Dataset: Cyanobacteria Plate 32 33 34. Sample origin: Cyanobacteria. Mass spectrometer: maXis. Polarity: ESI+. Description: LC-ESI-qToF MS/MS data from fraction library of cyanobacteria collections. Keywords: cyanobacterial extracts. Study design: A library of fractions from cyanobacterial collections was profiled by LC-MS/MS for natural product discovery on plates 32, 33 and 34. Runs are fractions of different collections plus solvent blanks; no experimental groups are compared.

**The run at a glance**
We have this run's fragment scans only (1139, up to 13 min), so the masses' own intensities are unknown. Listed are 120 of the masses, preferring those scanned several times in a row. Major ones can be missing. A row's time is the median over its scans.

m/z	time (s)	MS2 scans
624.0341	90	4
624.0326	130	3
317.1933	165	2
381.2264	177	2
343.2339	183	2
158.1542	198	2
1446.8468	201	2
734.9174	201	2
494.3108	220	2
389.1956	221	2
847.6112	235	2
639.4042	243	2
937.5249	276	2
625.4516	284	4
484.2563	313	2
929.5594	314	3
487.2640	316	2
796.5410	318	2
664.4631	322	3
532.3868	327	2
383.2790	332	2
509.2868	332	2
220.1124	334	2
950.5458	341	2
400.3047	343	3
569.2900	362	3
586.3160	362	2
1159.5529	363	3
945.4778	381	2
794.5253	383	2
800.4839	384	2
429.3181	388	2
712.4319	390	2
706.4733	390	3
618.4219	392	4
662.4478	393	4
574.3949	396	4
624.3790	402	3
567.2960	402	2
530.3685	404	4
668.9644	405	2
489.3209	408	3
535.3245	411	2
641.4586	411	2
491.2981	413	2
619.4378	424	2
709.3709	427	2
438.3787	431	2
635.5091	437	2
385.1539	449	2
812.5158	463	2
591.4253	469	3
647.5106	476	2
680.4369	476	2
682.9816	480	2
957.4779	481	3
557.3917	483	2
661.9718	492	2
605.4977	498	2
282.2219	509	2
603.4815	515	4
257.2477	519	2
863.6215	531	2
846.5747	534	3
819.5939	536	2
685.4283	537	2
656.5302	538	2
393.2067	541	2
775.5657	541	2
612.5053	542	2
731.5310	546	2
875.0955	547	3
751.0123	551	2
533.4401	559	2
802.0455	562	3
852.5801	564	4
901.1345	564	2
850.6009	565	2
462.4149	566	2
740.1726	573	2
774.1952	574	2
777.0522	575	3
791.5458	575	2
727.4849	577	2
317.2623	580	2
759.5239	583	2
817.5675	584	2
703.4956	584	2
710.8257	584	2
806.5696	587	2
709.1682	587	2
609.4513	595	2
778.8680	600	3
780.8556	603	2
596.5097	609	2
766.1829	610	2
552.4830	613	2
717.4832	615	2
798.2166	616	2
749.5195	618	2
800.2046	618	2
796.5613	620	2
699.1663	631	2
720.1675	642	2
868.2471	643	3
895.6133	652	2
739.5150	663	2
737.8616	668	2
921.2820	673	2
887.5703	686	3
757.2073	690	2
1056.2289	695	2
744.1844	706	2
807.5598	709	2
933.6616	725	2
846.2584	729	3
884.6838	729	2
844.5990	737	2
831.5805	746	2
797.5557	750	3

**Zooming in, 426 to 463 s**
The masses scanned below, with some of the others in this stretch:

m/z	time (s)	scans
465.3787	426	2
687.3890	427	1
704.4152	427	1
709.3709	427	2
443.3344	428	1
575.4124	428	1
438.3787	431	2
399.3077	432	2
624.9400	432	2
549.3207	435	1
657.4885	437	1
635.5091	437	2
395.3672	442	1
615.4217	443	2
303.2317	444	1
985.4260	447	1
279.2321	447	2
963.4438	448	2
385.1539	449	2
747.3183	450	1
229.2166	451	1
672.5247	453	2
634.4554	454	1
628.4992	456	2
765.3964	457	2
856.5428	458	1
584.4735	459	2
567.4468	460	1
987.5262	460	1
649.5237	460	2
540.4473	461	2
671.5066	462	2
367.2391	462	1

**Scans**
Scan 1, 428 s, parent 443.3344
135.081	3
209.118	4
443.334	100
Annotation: Composition C23H48NaO6+; not identified further. Another ion of the same compound would help confirm this.

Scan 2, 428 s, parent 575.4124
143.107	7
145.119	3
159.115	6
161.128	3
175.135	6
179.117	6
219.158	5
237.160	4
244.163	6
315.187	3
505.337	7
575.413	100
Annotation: Best ion formula, uncertain: C29H60NaO9+. Another ion of the same compound would help confirm this.

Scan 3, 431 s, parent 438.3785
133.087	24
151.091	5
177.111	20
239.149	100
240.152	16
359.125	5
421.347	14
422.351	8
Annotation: Ion C23H52NO6+, likely [M+NH4]+ of C23H48O6; structure open.
Possible structures for C23H48O6 [M+NH4]+ (probability):
2-[2-[2-[2-(2-tridecoxyethoxy)ethoxy]ethoxy]ethoxy]ethanol, CCCCCCCCCCCCCOCCOCCOCCOCCOCCO, p=0.16
CCCCCCCCCCCC(C)OCCOCCOCCOCCOCCO (in silico), p=0.12
something else, p=0.72
Assigned peaks:
m/z 239.149 C10H23O6+

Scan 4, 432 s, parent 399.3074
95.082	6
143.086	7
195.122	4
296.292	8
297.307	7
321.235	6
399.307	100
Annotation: Best ion formula, uncertain: C21H44NaO5+. Another ion of the same compound would help confirm this.

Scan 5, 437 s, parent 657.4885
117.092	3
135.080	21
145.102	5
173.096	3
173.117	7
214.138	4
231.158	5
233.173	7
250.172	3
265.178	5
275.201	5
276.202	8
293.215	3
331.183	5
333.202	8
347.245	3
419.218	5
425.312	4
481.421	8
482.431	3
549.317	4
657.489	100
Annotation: Ion C35H70NaO9+, likely [M+Na]+ of C35H70O9; structure open. Another ion of the same compound would help confirm this.
Assigned peaks:
m/z 657.489 C35H70NaO9+ precursor
m/z 481.421 C28H58NaO4+
m/z 425.312 C21H45O8+
m/z 347.245 C18H35O6+
m/z 275.201 C18H27O2+
m/z 250.172 C19H22+•
m/z 231.158 C12H23O4+
m/z 173.096 C12H13O+
m/z 145.102 C11H13+
m/z 135.080 C9H11O+
m/z 117.092 C6H13O2+

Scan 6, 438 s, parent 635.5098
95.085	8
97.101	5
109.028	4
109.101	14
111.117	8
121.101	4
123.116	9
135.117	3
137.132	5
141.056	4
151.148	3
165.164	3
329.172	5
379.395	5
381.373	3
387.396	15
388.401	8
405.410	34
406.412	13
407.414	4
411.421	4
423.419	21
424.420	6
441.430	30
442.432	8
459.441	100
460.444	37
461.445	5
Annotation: Elutes with scan 5, and together they fit one molecule, C35H70O9, as [M+Na]+ there and [M+H]+ here. The ion is then C35H71O9+.
Assigned peaks:
m/z 459.441 C28H59O4+
m/z 441.430 C28H57O3+
m/z 423.419 C28H55O2+
m/z 379.395 C26H51O+
m/z 137.132 C10H17+
m/z 123.116 C9H15+
m/z 121.101 C9H13+
m/z 111.117 C8H15+
m/z 109.101 C8H13+
m/z 109.028 C6H5O2+
m/z 97.101 C7H13+
m/z 95.085 C7H11+

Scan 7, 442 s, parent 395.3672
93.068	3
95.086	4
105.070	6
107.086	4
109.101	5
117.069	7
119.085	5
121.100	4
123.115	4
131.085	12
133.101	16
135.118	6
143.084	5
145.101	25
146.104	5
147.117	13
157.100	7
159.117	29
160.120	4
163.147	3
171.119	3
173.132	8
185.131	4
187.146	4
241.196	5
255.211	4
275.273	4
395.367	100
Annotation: Best ion formula, uncertain: C29H47+.
Possible structures (probability):
Ikshusterol, CCC(CCC(C)C1CCC2C3C(O)C=C4CC(O)CCC4(C)C3CCC12C)C(C)C as [M+H-2H2O]+, p=0.19
Stigmast-4-ene-3,6-diol, CCC(CCC(C)C1CCC2C3CC(O)C4=CC(O)CCC4(C)C3CCC12C)C(C)C as [M+H-2H2O]+, p=0.04
CCC(CCC(C)C1CCC2C3C=CC4=CC=CCC4(C)C3CCC12C)C(C)C as [M+H]+, p=0.04
something else, p=0.73
Assigned peaks:
m/z 395.367 C29H47+ precursor
m/z 275.273 C20H35+
m/z 255.211 C19H27+
m/z 241.196 C18H25+
m/z 185.131 C14H17+
m/z 159.117 C12H15+
m/z 157.100 C12H13+
m/z 147.117 C11H15+
m/z 145.101 C11H13+
m/z 133.101 C10H13+
m/z 131.085 C10H11+
m/z 121.100 C9H13+
m/z 119.085 C9H11+
m/z 117.069 C9H9+
m/z 109.101 C8H13+
m/z 107.086 C8H11+
m/z 105.070 C8H9+
m/z 95.086 C7H11+

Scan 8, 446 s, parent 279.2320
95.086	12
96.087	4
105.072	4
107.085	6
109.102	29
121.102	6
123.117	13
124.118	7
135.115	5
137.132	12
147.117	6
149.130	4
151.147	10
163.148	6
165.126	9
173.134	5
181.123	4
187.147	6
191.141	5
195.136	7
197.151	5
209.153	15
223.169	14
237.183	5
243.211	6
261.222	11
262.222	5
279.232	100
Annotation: Composition C18H31O2+; not identified further.
Assigned peaks:
m/z 279.232 C18H31O2+ precursor
m/z 261.222 C18H29O+
m/z 243.211 C18H27+
m/z 223.169 C14H23O2+
m/z 209.153 C13H21O2+
m/z 181.123 C11H17O2+
m/z 163.148 C12H19+
m/z 151.147 C11H19+
m/z 147.117 C11H15+
m/z 137.132 C10H17+
m/z 123.117 C9H15+
m/z 109.102 C8H13+
m/z 107.085 C8H11+
m/z 95.086 C7H11+

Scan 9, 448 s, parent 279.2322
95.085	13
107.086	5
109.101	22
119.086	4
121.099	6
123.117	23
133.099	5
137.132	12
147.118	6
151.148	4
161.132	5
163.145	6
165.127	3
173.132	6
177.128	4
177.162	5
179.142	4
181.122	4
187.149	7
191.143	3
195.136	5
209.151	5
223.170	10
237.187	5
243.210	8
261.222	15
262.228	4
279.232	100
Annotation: Composition C18H31O2+; not identified further.
Assigned peaks:
m/z 279.232 C18H31O2+ precursor
m/z 262.228 C18H30O+•
m/z 261.222 C18H29O+
m/z 243.210 C18H27+
m/z 223.170 C14H23O2+
m/z 191.143 C13H19O+
m/z 181.122 C11H17O2+
m/z 179.142 C12H19O+
m/z 177.162 C13H21+
m/z 177.128 C12H17O+
m/z 165.127 C11H17O+
m/z 151.148 C11H19+
m/z 137.132 C10H17+
m/z 123.117 C9H15+
m/z 119.086 C9H11+
m/z 109.101 C8H13+
m/z 107.086 C8H11+
m/z 95.085 C7H11+

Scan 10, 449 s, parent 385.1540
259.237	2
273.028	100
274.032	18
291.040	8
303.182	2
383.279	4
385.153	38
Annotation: Likely 2-Ethylhexyl diphenyl phosphate, CCCCC(CC)COP(=O)(Oc1ccccc1)Oc1ccccc1 (C20H27O4P, [M+Na]+).
Possible structures for C20H27O4P [M+Na]+ (probability):
2-Ethylhexyl diphenyl phosphate, CCCCC(CC)COP(=O)(Oc1ccccc1)Oc1ccccc1, p=0.86
something else, p=0.14
Assigned peaks:
m/z 385.153 C20H27NaO4P+ precursor
m/z 273.028 C12H11NaO4P+

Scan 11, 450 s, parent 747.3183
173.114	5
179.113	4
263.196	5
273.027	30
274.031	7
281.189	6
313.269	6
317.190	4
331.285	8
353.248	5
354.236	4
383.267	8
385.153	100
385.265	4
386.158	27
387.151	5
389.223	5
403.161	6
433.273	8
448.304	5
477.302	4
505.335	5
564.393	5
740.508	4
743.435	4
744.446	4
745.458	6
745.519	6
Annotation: Elutes with scan 10, and the two masses fit one molecule, C20H27O4P, as [M+Na]+ there and [2M+Na]+ here. The ion is then C40H54NaO8P2+.
Assigned peaks:
m/z 383.267 C20H41NaO3P+
m/z 331.285 C19H39O4+

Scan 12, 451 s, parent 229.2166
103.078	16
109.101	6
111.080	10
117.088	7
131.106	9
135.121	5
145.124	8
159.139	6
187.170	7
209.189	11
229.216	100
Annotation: Ion C14H29O2+, likely [M+H]+ of C14H28O2; structure open.

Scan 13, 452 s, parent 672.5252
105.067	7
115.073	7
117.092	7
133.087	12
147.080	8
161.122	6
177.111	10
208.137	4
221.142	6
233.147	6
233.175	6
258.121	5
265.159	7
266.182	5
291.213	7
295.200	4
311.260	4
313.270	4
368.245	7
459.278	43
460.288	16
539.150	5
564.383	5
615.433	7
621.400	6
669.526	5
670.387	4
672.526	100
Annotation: Best ion formula, uncertain: C34H74NO11+.

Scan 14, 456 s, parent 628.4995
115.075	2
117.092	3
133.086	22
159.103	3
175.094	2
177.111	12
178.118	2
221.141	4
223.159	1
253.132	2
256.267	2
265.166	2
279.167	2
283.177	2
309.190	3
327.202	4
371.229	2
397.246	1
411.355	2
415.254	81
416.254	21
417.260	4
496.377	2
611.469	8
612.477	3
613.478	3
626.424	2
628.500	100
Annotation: Ion C32H70NO10+, likely [M+NH4]+ of C32H66O10; structure open.
Possible structures for C32H66O10 [M+NH4]+ (probability):
CCCCCCCCCCCCCCOCCOCCOCCOCCOCCOCCOCCOCCOCCO, p=0.39
CCCCCCCCCCCCC(C)OCCOCCOCCOCCOCCOCCOCCOCCOCCO (in silico), p=0.04
something else, p=0.57
Assigned peaks:
m/z 628.500 C32H70NO10+ precursor
m/z 611.469 C32H67O10+
m/z 415.254 C18H39O10+
m/z 327.202 C14H31O8+
m/z 309.190 C14H29O7+
m/z 177.111 C8H17O4+
m/z 133.086 C6H13O3+

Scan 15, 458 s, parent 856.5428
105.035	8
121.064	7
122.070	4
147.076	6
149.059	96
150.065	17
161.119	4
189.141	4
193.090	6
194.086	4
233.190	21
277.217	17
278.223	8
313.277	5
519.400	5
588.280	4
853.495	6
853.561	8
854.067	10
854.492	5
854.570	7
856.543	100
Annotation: Best ion formula, uncertain: C45H78NO14+. Another ion of the same compound would help confirm this.
Assigned peaks:
m/z 856.543 C45H78NO14+ precursor
m/z 277.217 C18H29O2+
m/z 233.190 C16H25O+
m/z 149.059 C9H9O2+
m/z 121.064 C8H9O+

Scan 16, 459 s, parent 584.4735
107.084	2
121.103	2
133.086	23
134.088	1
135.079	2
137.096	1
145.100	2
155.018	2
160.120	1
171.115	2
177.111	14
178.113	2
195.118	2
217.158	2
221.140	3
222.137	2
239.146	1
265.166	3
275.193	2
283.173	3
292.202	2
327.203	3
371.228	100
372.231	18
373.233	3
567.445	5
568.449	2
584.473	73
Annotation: Ion C30H66NO9+, likely [M+NH4]+ of C30H62O9; structure open. A better scan would help confirm this.
Possible structures for C30H62O9 [M+NH4]+ (probability):
CCCCCCCCCCCCCCOCCOCCOCCOCCOCCOCCOCCOCCO, p=0.31
CCCCCCCCCCCCC(C)OCCOCCOCCOCCOCCOCCOCCOCCO (in silico), p=0.03
something else, p=0.66
Assigned peaks:
m/z 584.473 C30H66NO9+ precursor
m/z 567.445 C30H63O9+
m/z 371.228 C16H35O9+
m/z 177.111 C8H17O4+
m/z 133.086 C6H13O3+

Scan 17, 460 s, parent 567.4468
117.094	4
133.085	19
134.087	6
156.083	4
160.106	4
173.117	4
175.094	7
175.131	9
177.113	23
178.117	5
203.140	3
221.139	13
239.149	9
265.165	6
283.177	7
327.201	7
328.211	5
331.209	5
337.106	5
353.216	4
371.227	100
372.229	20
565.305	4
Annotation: Appears at about the same time as scan 16, and together they fit one molecule, C30H62O9, as [M+NH4]+ there and [M+H]+ here. The ion is then C30H63O9+.
Possible structures for C30H62O9 [M+H]+ (probability):
CCCCCCCCCCCCCCOCCOCCOCCOCCOCCOCCOCCOCCO, p=0.40
something else, p=0.60
Assigned peaks:
m/z 371.227 C16H35O9+
m/z 327.201 C14H31O8+
m/z 265.165 C12H25O6+
m/z 239.149 C10H23O6+
m/z 221.139 C10H21O5+
m/z 177.113 C8H17O4+
m/z 133.085 C6H13O3+

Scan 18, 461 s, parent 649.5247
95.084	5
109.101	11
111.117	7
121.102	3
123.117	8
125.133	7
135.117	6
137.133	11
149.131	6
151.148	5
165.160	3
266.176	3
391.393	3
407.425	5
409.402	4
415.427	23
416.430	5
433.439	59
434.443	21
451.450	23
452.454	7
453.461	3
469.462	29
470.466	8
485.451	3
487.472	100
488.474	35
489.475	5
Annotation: Ion C36H73O9+, likely [M+H]+ of C36H72O9; structure open. Likely class: Fatty Acyls.
Possible structures for C36H72O9 [M+H]+ (probability):
1-(O-glucopyranosyl)-(1,3R,27S,29R)-triacontanetetrol, CC(O)CC(O)CCCCCCCCCCCCCCCCCCCCCCCC(O)CCOC1OC(CO)C(O)C(O)C1O, p=0.44
something else, p=0.56
Assigned peaks:
m/z 487.472 C30H63O4+
m/z 469.462 C30H61O3+
m/z 451.450 C30H59O2+
m/z 409.402 C27H53O2+
m/z 407.425 C28H55O+
m/z 151.148 C11H19+
m/z 137.133 C10H17+
m/z 135.117 C10H15+
m/z 125.133 C9H17+
m/z 123.117 C9H15+
m/z 111.117 C8H15+
m/z 109.101 C8H13+
m/z 95.084 C7H11+

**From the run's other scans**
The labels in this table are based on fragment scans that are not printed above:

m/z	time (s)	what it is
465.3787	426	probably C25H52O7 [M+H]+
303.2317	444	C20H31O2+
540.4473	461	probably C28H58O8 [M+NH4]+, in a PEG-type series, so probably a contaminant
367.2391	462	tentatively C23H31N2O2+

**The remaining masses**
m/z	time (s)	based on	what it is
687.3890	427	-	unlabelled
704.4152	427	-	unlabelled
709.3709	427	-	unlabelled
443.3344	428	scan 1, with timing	probably [M+Na]+ of the molecule that gives 438.3787 (C23H48O6), in a PEG-type series, so probably a contaminant
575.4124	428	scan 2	tentatively C29H60NaO9+
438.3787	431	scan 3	probably C23H48O6 [M+NH4]+, in a PEG-type series, so probably a contaminant
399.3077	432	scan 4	tentatively C21H44NaO5+
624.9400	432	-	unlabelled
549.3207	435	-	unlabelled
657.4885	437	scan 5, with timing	probably [M+Na]+ of the molecule that gives 635.5091 (C35H70O9)
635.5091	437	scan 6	probably C35H70O9 [M+H]+
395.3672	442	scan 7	tentatively C29H47+
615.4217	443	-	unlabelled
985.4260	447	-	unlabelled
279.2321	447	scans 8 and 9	C18H31O2+
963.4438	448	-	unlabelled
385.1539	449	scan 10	likely 2-Ethylhexyl diphenyl phosphate, C20H27O4P [M+Na]+, usually a lab contaminant
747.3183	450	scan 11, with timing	probably [2M+Na]+ of the molecule that gives 385.1539 (likely 2-Ethylhexyl diphenyl phosphate), usually a lab contaminant
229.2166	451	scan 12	probably C14H28O2 [M+H]+
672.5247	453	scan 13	tentatively C34H74NO11+, in a PEG-type series, so probably a contaminant
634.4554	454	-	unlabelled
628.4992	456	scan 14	probably C32H66O10 [M+NH4]+, in a PEG-type series, so probably a contaminant
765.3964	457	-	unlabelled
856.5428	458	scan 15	tentatively C45H78NO14+, in a PEG-type series, so probably a contaminant
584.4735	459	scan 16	probably C30H62O9 [M+NH4]+, in a PEG-type series, so probably a contaminant
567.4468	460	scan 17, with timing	probably [M+H]+ of the molecule that gives 584.4735 (C30H62O9), in a PEG-type series, so probably a contaminant
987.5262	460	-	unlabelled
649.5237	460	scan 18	probably C36H72O9 [M+H]+
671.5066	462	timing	probably [M+Na]+ of the molecule that gives 649.5237 (C36H72O9)

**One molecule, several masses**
- At 431 s, 2 masses probably come from one molecule, C23H48O6, in a PEG-type series, so probably a contaminant: 438.3787 [M+NH4]+ and 443.3344 [M+Na]+.
- At 437 s, 2 masses probably come from one molecule, C35H70O9: 635.5091 [M+H]+ and 657.4885 [M+Na]+.
- At 449 s, 2 masses probably come from one molecule, likely 2-Ethylhexyl diphenyl phosphate (C20H27O4P), usually a lab contaminant: 385.1539 [M+Na]+ and 747.3183 [2M+Na]+.
- At 459 s, 2 masses probably come from one molecule, C30H62O9, in a PEG-type series, so probably a contaminant: 584.4735 [M+NH4]+ and 567.4468 [M+H]+.
- At 460 s, 2 masses probably come from one molecule, C36H72O9: 649.5237 [M+H]+ and 671.5066 [M+Na]+.